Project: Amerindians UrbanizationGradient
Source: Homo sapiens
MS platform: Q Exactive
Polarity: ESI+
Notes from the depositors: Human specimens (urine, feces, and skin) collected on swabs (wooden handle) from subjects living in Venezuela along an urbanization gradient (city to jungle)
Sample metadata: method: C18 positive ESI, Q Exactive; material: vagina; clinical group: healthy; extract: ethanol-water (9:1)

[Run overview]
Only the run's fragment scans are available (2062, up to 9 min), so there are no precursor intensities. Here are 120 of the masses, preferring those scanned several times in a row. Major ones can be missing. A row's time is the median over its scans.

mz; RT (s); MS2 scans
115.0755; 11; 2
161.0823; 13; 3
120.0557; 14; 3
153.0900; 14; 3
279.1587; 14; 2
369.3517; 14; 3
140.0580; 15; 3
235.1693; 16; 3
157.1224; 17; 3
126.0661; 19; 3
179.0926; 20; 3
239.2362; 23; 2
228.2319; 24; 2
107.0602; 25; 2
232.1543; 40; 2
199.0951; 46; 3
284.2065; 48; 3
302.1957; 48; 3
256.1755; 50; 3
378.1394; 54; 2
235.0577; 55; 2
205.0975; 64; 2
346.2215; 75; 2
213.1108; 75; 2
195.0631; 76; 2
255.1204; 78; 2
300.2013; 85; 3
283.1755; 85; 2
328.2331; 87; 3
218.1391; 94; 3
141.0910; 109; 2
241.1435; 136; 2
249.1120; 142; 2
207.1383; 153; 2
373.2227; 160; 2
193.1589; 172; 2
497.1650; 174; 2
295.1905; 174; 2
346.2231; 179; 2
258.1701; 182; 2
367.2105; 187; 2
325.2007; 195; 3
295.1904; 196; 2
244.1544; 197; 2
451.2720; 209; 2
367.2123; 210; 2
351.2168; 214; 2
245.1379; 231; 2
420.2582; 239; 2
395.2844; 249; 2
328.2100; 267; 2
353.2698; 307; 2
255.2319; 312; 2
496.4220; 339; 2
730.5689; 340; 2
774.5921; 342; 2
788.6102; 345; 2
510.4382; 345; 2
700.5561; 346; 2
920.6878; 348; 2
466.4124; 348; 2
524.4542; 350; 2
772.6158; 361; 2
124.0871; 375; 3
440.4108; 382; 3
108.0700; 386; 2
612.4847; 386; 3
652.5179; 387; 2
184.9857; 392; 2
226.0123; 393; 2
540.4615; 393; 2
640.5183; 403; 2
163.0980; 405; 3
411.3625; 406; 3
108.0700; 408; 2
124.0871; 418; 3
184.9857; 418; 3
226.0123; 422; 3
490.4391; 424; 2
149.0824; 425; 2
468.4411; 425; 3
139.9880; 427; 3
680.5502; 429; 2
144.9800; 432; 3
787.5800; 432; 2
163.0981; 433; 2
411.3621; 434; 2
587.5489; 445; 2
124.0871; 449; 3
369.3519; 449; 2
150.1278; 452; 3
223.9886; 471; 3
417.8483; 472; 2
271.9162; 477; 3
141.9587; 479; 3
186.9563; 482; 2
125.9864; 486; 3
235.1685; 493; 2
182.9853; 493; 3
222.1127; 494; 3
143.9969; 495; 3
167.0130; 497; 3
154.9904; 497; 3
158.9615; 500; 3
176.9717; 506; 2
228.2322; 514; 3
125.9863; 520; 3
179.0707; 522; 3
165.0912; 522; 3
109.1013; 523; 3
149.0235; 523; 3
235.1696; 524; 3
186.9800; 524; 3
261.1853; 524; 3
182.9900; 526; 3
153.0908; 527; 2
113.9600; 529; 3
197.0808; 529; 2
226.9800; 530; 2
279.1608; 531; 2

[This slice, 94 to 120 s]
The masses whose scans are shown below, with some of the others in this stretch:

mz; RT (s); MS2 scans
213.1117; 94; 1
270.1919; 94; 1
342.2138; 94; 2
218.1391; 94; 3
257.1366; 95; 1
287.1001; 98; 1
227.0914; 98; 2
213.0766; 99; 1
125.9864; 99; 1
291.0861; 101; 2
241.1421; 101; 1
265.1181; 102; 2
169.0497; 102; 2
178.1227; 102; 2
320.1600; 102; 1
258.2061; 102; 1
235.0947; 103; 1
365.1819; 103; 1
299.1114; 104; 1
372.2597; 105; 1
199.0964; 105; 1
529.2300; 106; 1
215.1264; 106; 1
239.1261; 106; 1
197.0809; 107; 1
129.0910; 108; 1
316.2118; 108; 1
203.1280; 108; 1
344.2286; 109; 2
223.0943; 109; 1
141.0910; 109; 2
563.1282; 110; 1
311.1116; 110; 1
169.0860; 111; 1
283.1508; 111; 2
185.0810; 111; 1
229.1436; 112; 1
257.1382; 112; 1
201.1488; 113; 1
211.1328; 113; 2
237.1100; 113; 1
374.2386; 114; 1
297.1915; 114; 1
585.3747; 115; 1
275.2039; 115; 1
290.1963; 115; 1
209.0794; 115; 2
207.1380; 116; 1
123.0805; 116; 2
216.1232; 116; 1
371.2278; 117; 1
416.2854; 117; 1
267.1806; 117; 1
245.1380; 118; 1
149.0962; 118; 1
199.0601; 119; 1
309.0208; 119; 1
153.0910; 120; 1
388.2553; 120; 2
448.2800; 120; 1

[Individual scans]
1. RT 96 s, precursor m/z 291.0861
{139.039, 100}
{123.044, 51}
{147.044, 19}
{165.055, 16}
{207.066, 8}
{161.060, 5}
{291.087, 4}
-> Level 2: epicatechin | C15H14O6 | [M+H]+ | Oc1cc(O)c2c(c1)OC(c1ccc(O)c(O)c1)C(O)C2 Ambiguous: 3`,4,4`,5,7-Pentahydroxyflavan (Oc1cc(O)c2c(c1)OC(c1ccc(O)c(O)c1)CC2O) fits too. Belongs to Phenylpropanoids and polyketides > Flavonoids.
Peak formulas, by exact mass:
  m/z 123.044 C7H7O2+
  m/z 139.039 C7H7O3+
  m/z 147.044 C9H7O2+
  m/z 161.060 C10H9O2+
  m/z 165.055 C9H9O3+
  m/z 207.066 C11H11O4+
  m/z 291.087 precursor

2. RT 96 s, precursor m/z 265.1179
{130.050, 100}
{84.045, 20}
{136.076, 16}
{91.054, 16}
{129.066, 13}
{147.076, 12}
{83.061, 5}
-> Phenylacetylglutamine, C13H16N2O4, [M+H]+, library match (level 2). SMILES C(=O)(Cc1ccccc1)NC(CCC(N)=O)C(=O)O. (Organic acids and derivatives / Carboxylic acids and derivatives).
Peak formulas, by exact mass:
  m/z 83.061 C4H7N2+
  m/z 84.045 C4H6NO+
  m/z 91.054 C7H7+ benzyl/tropylium
  m/z 129.066 C5H9N2O2+
  m/z 130.050 C5H8NO3+ from *C(CCC(N)=O)C(=O)O
  m/z 136.076 C8H10NO+ from *NC(=O)Cc1ccccc1
  m/z 147.076 C5H11N2O3+ from *NC(CCC(N)=O)C(=O)O

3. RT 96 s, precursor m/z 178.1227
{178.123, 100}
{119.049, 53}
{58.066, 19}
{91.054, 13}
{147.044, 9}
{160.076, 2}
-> Composition C11H16NO+; not identified further. Confidence 1.00.
Candidates for C11H16NO [M]+, with the chance of each:
  16% (2-formylphenyl)methyl-trimethylazanium, C[N+](C)(C)Cc1ccccc1C=O
  9% trimethyl(phenacyl)azanium, C[N+](C)(C)CC(=O)c1ccccc1
  6% (3-formylphenyl)methyl-trimethylazanium, C[N+](C)(C)Cc1cccc(C=O)c1
  69% not listed
Peak formulas, by exact mass:
  m/z 58.066 C3H8N+
  m/z 91.054 C7H7+
  m/z 119.049 C8H7O+
  m/z 178.123 precursor

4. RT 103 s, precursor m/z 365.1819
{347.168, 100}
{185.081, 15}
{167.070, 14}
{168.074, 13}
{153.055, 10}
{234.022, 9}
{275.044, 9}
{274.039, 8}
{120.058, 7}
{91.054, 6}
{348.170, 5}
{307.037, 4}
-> By mass alone: 153.055 C8H9O3+, 91.054 C7H7+.

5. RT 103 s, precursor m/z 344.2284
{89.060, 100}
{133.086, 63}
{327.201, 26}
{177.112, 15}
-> [M+NH4]+ of C14H30O8: heptaethylene glycol, OCCOCCOCCOCCOCCOCCOCCO. Confidence 0.96. Likely class: Organooxygen compounds.
Candidates for C14H30O8 [M+NH4]+, with the chance of each:
  96% heptaethylene glycol, OCCOCCOCCOCCOCCOCCOCCO
  4% not listed
Peak formulas, by exact mass:
  m/z 89.060 C4H9O2+ from *CCOCCO
  m/z 133.086 C6H13O3+ from *CCOCCOCCO
  m/z 177.112 C8H17O4+ from *CCOCCOCCOCCO
  m/z 327.201 C14H31O8+

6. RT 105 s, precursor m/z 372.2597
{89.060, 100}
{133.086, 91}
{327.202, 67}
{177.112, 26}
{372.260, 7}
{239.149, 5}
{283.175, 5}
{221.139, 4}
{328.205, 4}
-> C16H38NO8+; most likely C16H34O8 as [M+NH4]+. No structure assigned. Confidence 0.95. Likely class: Organooxygen compounds.
Candidates for C16H34O8 [M+NH4]+, with the chance of each:
  20% CCOCCOCCOCCOCCOCCOCCOCCO
  80% not listed
Peak formulas, by exact mass:
  m/z 89.060 C4H9O2+
  m/z 133.086 C6H13O3+
  m/z 177.112 C8H17O4+
  m/z 239.149 C10H23O6+
  m/z 283.175 C12H27O7+
  m/z 327.202 C14H31O8+
  m/z 372.260 precursor

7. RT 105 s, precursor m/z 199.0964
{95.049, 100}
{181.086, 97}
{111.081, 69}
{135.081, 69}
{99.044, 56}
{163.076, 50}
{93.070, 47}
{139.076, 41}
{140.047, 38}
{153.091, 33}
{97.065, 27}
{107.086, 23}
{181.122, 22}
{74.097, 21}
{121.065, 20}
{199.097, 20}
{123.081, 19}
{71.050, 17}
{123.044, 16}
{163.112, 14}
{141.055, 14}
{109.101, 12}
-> Composition C10H15O4+; not identified further. Confidence 1.00.
Peak formulas, by exact mass:
  m/z 71.050 C4H7O+
  m/z 93.070 C7H9+
  m/z 95.049 C6H7O+
  m/z 97.065 C6H9O+
  m/z 99.044 C5H7O2+
  m/z 107.086 C8H11+
  m/z 109.101 C8H13+
  m/z 111.081 C7H11O+
  m/z 121.065 C8H9O+
  m/z 123.044 C7H7O2+
  m/z 123.081 C8H11O+
  m/z 135.081 C9H11O+
  m/z 139.076 C8H11O2+
  m/z 140.047 C7H8O3+•
  m/z 141.055 C7H9O3+
  m/z 153.091 C9H13O2+
  m/z 163.076 C10H11O2+
  m/z 181.086 C10H13O3+
  m/z 199.097 precursor

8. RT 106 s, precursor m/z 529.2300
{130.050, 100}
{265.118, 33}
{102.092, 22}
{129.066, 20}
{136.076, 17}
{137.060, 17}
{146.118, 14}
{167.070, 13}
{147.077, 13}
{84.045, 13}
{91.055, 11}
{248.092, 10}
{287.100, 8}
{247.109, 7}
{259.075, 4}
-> Elutes with scan 2, and the two masses fit one molecule, C13H16N2O4, as [M+H]+ there and [2M+H]+ here. So this ion is probably C26H33N4O8+.
Peak formulas, by exact mass:
  m/z 84.045 C4H6NO+
  m/z 91.055 C7H7+
  m/z 102.092 C5H12NO+
  m/z 129.066 C5H9N2O2+
  m/z 130.050 C5H8NO3+
  m/z 136.076 C8H10NO+
  m/z 137.060 C8H9O2+
  m/z 146.118 C7H16NO2+
  m/z 147.077 C5H11N2O3+
  m/z 167.070 C9H11O3+
  m/z 247.109 C13H15N2O3+
  m/z 248.092 C13H14NO4+
  m/z 259.075 C18H11O2+
  m/z 265.118 C13H17N2O4+
  m/z 287.100 C10H15N4O6+

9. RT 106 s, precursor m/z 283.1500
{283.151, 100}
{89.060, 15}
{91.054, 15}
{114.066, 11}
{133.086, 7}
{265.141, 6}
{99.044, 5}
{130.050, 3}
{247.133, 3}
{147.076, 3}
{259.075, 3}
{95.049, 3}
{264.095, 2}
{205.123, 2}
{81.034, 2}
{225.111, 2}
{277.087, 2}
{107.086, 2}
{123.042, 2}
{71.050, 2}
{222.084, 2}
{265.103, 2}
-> Ion formula probably C13H24NaO5+. This scan alone may not settle the call. Confidence 0.69.
Peak formulas, by exact mass:
  m/z 71.050 C4H7O+
  m/z 81.034 C5H5O+
  m/z 89.060 C4H9O2+
  m/z 91.054 C7H7+
  m/z 95.049 C6H7O+
  m/z 99.044 C5H7O2+
  m/z 107.086 C8H11+
  m/z 123.042 C5H8NaO2+
  m/z 133.086 C6H13O3+
  m/z 205.123 C13H17O2+
  m/z 265.141 C13H22NaO4+
  m/z 283.151 precursor

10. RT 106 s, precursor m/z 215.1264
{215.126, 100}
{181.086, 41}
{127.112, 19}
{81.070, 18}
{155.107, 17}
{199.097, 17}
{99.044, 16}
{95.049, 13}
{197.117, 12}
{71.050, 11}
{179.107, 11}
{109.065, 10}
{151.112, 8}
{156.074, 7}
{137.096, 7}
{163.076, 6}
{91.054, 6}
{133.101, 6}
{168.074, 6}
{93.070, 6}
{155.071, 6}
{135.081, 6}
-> By mass alone: 155.071 C8H11O3+, 151.112 C10H15O+, 137.096 C9H13O+, 127.112 C8H15O+, 93.070 C7H9+, 81.070 C6H9+, 71.050 C4H7O+.

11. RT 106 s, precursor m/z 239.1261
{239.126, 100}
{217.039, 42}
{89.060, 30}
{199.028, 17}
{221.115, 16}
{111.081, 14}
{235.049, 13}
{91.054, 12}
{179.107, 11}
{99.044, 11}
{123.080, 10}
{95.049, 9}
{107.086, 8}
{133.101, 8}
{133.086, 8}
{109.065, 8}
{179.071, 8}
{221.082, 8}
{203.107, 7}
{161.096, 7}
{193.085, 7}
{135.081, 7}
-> Ion formula probably C11H20NaO4+. Another ion of the same compound would help confirm this. Confidence 0.65.
Peak formulas, by exact mass:
  m/z 89.060 C4H9O2+
  m/z 91.054 C7H7+
  m/z 95.049 C6H7O+
  m/z 99.044 C5H7O2+
  m/z 107.086 C8H11+
  m/z 109.065 C7H9O+
  m/z 111.081 C7H11O+
  m/z 123.080 C8H11O+
  m/z 133.086 C6H13O3+
  m/z 133.101 C10H13+
  m/z 135.081 C9H11O+
  m/z 161.096 C11H13O+
  m/z 179.107 C11H15O2+
  m/z 221.115 C11H18NaO3+
  m/z 239.126 precursor

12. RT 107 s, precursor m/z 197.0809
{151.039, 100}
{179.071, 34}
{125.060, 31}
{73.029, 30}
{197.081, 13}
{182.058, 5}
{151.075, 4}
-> Composition C10H13O4+; not identified further. Confidence 1.00. Likely class: Organooxygen compounds.
Peak formulas, by exact mass:
  m/z 73.029 C3H5O2+
  m/z 125.060 C7H9O2+
  m/z 151.039 C8H7O3+
  m/z 151.075 C9H11O2+
  m/z 179.071 C10H11O3+
  m/z 197.081 precursor

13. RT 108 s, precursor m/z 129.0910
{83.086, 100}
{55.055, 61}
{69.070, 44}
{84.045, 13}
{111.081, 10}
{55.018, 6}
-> C7H13O2+; most likely C7H12O2 as [M+H]+. No structure assigned. Confidence 0.93. Likely class: Lactones.
Candidates for C7H12O2 [M+H]+, with the chance of each:
  4% CCC1CCCC(=O)O1
  4% 4-butan-2-yloxetan-2-one, CCC(C)C1CC(=O)O1
  4% CC1CCC(=O)OC1C
  88% not listed
Peak formulas, by exact mass:
  m/z 55.018 C3H3O+
  m/z 55.055 C4H7+
  m/z 69.070 C5H9+
  m/z 83.086 C6H11+
  m/z 111.081 C7H11O+

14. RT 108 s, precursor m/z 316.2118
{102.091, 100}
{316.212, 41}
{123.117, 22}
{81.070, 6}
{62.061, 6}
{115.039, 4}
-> C16H30NO5+; most likely C16H29NO5 as [M+H]+. No structure assigned. Confidence 0.92. Likely class: Fatty Acyls.
Candidates for C16H29NO5 [M+H]+, with the chance of each:
  11% COC(=O)CCC(=O)OCCN1C(C)(C)CC(O)CC1(C)C
  3% CC1(C)CC(OC(=O)CCCC(=O)O)CC(C)(C)N1CCO (in silico)
  3% COC(=O)CCC(=O)OC1CC(C)(C)N(CCO)C(C)(C)C1 (in silico)
  83% not listed
Peak formulas, by exact mass:
  m/z 62.061 C2H8NO+
  m/z 81.070 C6H9+
  m/z 102.091 C5H12NO+
  m/z 115.039 C5H7O3+
  m/z 123.117 C9H15+
  m/z 316.212 precursor

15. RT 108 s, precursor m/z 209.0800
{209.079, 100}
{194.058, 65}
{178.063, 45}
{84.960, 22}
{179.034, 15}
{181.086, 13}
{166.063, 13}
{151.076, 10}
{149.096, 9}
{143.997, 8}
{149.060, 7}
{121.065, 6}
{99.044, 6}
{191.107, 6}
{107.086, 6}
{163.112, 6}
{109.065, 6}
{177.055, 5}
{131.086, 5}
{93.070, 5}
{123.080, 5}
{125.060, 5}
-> Mass differences fit CO to 181.086. By mass alone: 149.096 C10H13O+, 131.086 C10H11+, 125.060 C7H9O2+, 121.065 C8H9O+, 109.065 C7H9O+, 107.086 C8H11+, 93.070 C7H9+.

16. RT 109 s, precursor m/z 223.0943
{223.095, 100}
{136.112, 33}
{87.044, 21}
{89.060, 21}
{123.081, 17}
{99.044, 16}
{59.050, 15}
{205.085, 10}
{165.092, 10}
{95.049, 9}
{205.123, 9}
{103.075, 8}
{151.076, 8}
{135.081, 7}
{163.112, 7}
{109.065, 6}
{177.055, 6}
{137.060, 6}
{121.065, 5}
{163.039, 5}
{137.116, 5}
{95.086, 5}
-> C10H16NaO4+; most likely C10H16O4 as [M+Na]+. No structure assigned. This scan alone may not settle the call. Confidence 0.72.
Peak formulas, by exact mass:
  m/z 59.050 C3H7O+
  m/z 87.044 C4H7O2+
  m/z 89.060 C4H9O2+
  m/z 95.049 C6H7O+
  m/z 95.086 C7H11+
  m/z 99.044 C5H7O2+
  m/z 103.075 C5H11O2+
  m/z 109.065 C7H9O+
  m/z 121.065 C8H9O+
  m/z 123.081 C8H11O+
  m/z 135.081 C9H11O+
  m/z 137.060 C8H9O2+
  m/z 151.076 C9H11O2+
  m/z 165.092 C10H13O2+
  m/z 205.085 C10H14NaO3+
  m/z 223.095 precursor

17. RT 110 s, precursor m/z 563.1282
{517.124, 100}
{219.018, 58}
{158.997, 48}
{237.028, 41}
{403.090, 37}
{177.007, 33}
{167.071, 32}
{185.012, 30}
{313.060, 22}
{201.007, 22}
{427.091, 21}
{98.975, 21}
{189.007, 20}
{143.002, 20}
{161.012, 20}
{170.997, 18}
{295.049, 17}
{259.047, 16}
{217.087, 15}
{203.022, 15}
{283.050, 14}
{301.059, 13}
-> Mass differences fit CH2O2 to 517.124.

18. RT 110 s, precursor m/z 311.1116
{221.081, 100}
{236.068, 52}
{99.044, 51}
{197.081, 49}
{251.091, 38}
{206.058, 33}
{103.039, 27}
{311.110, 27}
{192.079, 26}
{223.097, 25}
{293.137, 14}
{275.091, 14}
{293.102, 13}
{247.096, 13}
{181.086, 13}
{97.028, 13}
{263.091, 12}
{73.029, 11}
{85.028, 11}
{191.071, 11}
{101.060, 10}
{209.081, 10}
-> Composition C15H19O7+; not identified further. Confidence 0.99.
Peak formulas, by exact mass:
  m/z 73.029 C3H5O2+
  m/z 85.028 C4H5O2+
  m/z 97.028 C5H5O2+
  m/z 99.044 C5H7O2+
  m/z 101.060 C5H9O2+
  m/z 103.039 C4H7O3+
  m/z 181.086 C10H13O3+
  m/z 191.071 C11H11O3+
  m/z 192.079 C11H12O3+•
  m/z 197.081 C10H13O4+
  m/z 206.058 C11H10O4+•
  m/z 209.081 C11H13O4+
  m/z 221.081 C12H13O4+
  m/z 223.097 C12H15O4+
  m/z 236.068 C12H12O5+•
  m/z 247.096 C14H15O4+
  m/z 251.091 C13H15O5+
  m/z 263.091 C14H15O5+
  m/z 275.091 C15H15O5+
  m/z 293.102 C15H17O6+
  m/z 311.110 precursor

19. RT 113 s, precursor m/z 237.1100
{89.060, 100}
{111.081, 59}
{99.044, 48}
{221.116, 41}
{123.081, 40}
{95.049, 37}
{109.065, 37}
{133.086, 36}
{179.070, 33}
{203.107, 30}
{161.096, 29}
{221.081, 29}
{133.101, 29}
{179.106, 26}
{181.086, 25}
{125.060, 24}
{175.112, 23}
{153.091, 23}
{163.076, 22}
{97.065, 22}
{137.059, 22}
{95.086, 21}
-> C11H18NaO4+; most likely C11H18O4 as [M+Na]+. No structure assigned. Another ion of the same compound would help confirm this. Confidence 0.84.
Peak formulas, by exact mass:
  m/z 89.060 C4H9O2+
  m/z 95.049 C6H7O+
  m/z 95.086 C7H11+
  m/z 97.065 C6H9O+
  m/z 99.044 C5H7O2+
  m/z 109.065 C7H9O+
  m/z 111.081 C7H11O+
  m/z 123.081 C8H11O+
  m/z 125.060 C7H9O2+
  m/z 133.086 C6H13O3+
  m/z 133.101 C10H13+
  m/z 137.059 C8H9O2+
  m/z 153.091 C9H13O2+
  m/z 161.096 C11H13O+
  m/z 163.076 C10H11O2+
  m/z 179.106 C11H15O2+
  m/z 181.086 C10H13O3+

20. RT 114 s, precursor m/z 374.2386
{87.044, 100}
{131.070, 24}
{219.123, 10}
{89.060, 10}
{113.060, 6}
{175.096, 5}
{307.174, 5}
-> Ion formula probably C15H36NO9+. Confidence 0.66.
Candidates for C15H32O9 [M+NH4]+, with the chance of each:
  41% COC(O)COCCOCCOCCOCCOCCOCCO
  59% not listed
Peak formulas, by exact mass:
  m/z 87.044 C4H7O2+
  m/z 89.060 C4H9O2+
  m/z 113.060 C6H9O2+
  m/z 131.070 C6H11O3+
  m/z 175.096 C8H15O4+
  m/z 307.174 C14H27O7+

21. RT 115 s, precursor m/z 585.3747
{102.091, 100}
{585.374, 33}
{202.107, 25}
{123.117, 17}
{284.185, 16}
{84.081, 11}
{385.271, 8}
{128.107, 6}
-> Ion formula probably C30H53N2O9+. Confidence 0.69.
Candidates for C30H52N2O9 [M+H]+, with the chance of each:
  10% CC1(C)CC(OC(=O)CCC(=O)OC2CC(C)(C)N(CCOC(=O)CCC(=O)O)C(C)(C)C2)CC(C)(C)N1CCO (in silico)
  90% not listed
Peak formulas, by exact mass:
  m/z 84.081 C5H10N+
  m/z 102.091 C5H12NO+
  m/z 123.117 C9H15+
  m/z 128.107 C7H14NO+
  m/z 202.107 C9H16NO4+
  m/z 284.185 C15H26NO4+
  m/z 385.271 C20H37N2O5+
  m/z 585.374 precursor

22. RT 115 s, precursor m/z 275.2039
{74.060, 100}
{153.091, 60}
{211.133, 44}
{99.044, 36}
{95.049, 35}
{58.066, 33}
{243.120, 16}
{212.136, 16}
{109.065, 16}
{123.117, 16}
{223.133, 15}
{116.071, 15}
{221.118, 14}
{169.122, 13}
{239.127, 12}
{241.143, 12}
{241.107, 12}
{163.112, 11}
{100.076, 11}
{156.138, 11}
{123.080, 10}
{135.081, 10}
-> By mass alone: 74.060 C3H8NO+, 58.066 C3H8N+.

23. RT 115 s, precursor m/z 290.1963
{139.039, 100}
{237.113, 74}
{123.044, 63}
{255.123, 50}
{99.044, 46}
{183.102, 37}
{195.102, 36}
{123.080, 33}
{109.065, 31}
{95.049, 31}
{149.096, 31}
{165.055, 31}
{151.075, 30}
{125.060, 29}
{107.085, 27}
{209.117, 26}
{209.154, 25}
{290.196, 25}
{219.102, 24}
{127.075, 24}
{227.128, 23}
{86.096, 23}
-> C14H28NO5+; most likely C14H27NO5 as [M+H]+. No structure assigned. This scan alone may not settle the call. Confidence 0.71.
Peak formulas, by exact mass:
  m/z 86.096 C5H12N+
  m/z 95.049 C6H7O+
  m/z 99.044 C5H7O2+
  m/z 107.085 C8H11+
  m/z 109.065 C7H9O+
  m/z 123.044 C7H7O2+
  m/z 123.080 C8H11O+
  m/z 125.060 C7H9O2+
  m/z 127.075 C7H11O2+
  m/z 139.039 C7H7O3+
  m/z 149.096 C10H13O+
  m/z 151.075 C9H11O2+
  m/z 195.102 C11H15O3+
  m/z 209.117 C12H17O3+
  m/z 209.154 C13H21O2+
  m/z 227.128 C12H19O4+
  m/z 290.196 precursor

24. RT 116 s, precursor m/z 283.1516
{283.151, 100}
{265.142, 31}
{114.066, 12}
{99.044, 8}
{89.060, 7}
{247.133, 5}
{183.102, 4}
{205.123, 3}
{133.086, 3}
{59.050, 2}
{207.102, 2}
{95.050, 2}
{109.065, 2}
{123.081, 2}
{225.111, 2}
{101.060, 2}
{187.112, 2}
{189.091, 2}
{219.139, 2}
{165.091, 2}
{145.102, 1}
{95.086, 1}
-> Ion formula probably C13H24NaO5+. This scan alone may not settle the call. Confidence 0.84.
Peak formulas, by exact mass:
  m/z 89.060 C4H9O2+
  m/z 95.050 C6H7O+
  m/z 95.086 C7H11+
  m/z 99.044 C5H7O2+
  m/z 101.060 C5H9O2+
  m/z 109.065 C7H9O+
  m/z 123.081 C8H11O+
  m/z 133.086 C6H13O3+
  m/z 145.102 C11H13+
  m/z 165.091 C10H13O2+
  m/z 183.102 C10H15O3+
  m/z 187.112 C13H15O+
  m/z 205.123 C13H17O2+
  m/z 225.111 C10H18NaO4+
  m/z 265.142 C13H22NaO4+
  m/z 283.151 precursor

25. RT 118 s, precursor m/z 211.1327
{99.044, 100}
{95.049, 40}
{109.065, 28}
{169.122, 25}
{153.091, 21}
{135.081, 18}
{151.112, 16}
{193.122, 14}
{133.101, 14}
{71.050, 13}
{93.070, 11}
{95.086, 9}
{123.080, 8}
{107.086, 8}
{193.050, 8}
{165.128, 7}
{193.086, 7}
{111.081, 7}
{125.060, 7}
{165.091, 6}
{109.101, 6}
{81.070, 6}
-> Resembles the [M+H-H2O]+ spectrum of Dihydrojasmonic Acid (CCCCCC1C(=O)CCC1CC(=O)O, m/z 195.1380); the precursor differs by +O. Ion formula C12H19O3+. The formula is firmer than the structure.
Peak formulas, by exact mass:
  m/z 71.050 C4H7O+
  m/z 81.070 C6H9+
  m/z 93.070 C7H9+
  m/z 95.049 C6H7O+
  m/z 95.086 C7H11+
  m/z 99.044 C5H7O2+
  m/z 107.086 C8H11+
  m/z 109.065 C7H9O+
  m/z 109.101 C8H13+
  m/z 111.081 C7H11O+
  m/z 123.080 C8H11O+
  m/z 125.060 C7H9O2+
  m/z 133.101 C10H13+
  m/z 135.081 C9H11O+
  m/z 151.112 C10H15O+
  m/z 153.091 C9H13O2+
  m/z 165.128 C11H17O+
  m/z 169.122 C10H17O2+
  m/z 193.122 C12H17O2+

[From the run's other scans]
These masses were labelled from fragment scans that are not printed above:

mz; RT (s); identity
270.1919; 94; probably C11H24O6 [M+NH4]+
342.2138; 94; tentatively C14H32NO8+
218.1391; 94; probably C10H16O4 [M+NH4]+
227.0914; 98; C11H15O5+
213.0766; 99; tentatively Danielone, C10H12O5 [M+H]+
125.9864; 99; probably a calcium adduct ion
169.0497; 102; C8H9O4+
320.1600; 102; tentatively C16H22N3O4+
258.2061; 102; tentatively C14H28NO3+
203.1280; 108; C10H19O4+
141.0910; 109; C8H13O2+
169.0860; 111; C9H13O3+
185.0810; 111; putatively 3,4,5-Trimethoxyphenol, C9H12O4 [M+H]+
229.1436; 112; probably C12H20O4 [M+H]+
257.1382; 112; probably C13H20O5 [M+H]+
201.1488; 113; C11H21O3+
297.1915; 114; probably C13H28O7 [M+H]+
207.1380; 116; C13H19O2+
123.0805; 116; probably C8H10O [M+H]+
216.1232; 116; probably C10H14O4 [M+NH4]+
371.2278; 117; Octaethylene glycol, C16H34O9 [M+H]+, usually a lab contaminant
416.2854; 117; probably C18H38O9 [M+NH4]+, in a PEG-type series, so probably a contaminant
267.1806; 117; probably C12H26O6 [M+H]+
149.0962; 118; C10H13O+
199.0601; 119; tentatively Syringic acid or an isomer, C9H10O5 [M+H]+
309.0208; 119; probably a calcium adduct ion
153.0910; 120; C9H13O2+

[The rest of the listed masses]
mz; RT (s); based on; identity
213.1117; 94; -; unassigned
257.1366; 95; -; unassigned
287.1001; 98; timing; probably [M+Na]+ of the molecule that gives 265.1181 (putatively Phenylacetylglutamine)
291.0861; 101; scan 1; putatively epicatechin or an isomer, C15H14O6 [M+H]+
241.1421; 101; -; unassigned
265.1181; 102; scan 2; putatively Phenylacetylglutamine, C13H16N2O4 [M+H]+
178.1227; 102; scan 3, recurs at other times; C11H16NO+ (perhaps background, or a peak's tail)
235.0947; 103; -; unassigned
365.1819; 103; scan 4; unassigned
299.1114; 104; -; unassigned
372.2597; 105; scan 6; probably C16H34O8 [M+NH4]+, in a PEG-type series, so probably a contaminant
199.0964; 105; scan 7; C10H15O4+
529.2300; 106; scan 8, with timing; probably [2M+H]+ of the molecule that gives 265.1181 (putatively Phenylacetylglutamine)
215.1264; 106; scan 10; unassigned
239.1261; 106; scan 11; tentatively C11H20NaO4+
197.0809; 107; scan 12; C10H13O4+
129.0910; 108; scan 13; probably C7H12O2 [M+H]+
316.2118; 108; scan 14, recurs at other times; probably C16H29NO5 [M+H]+ (perhaps background, or a peak's tail)
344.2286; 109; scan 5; heptaethylene glycol, C14H30O8 [M+NH4]+, usually a lab contaminant
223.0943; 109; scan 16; probably C10H16O4 [M+Na]+
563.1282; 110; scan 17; unassigned
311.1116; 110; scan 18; C15H19O7+
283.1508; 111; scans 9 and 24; tentatively C13H24NaO5+
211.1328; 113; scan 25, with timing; probably [M+H-H2O]+ of the molecule that gives 229.1436 (C12H20O4)
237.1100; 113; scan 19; probably C11H18O4 [M+Na]+
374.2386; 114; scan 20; tentatively C15H36NO9+
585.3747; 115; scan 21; tentatively C30H53N2O9+
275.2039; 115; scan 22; unassigned
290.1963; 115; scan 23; probably C14H27NO5 [M+H]+
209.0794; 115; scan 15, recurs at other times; unassigned (perhaps background, or a peak's tail)
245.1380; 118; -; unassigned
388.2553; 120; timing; probably [M+NH4]+ of the molecule that gives 371.2278 (Octaethylene glycol), usually a lab contaminant
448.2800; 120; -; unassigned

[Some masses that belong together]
- At 102 s, 3 masses probably come from one molecule, putatively Phenylacetylglutamine (C13H16N2O4): 265.1181 [M+H]+, 287.1001 [M+Na]+ and 529.2300 [2M+H]+.
- At 112 s, 2 masses probably come from one molecule, C12H20O4: 229.1436 [M+H]+ and 211.1328 [M+H-H2O]+.
- At 117 s, 2 masses probably come from one molecule, Octaethylene glycol (C16H34O9), usually a lab contaminant: 371.2278 [M+H]+ and 388.2553 [M+NH4]+.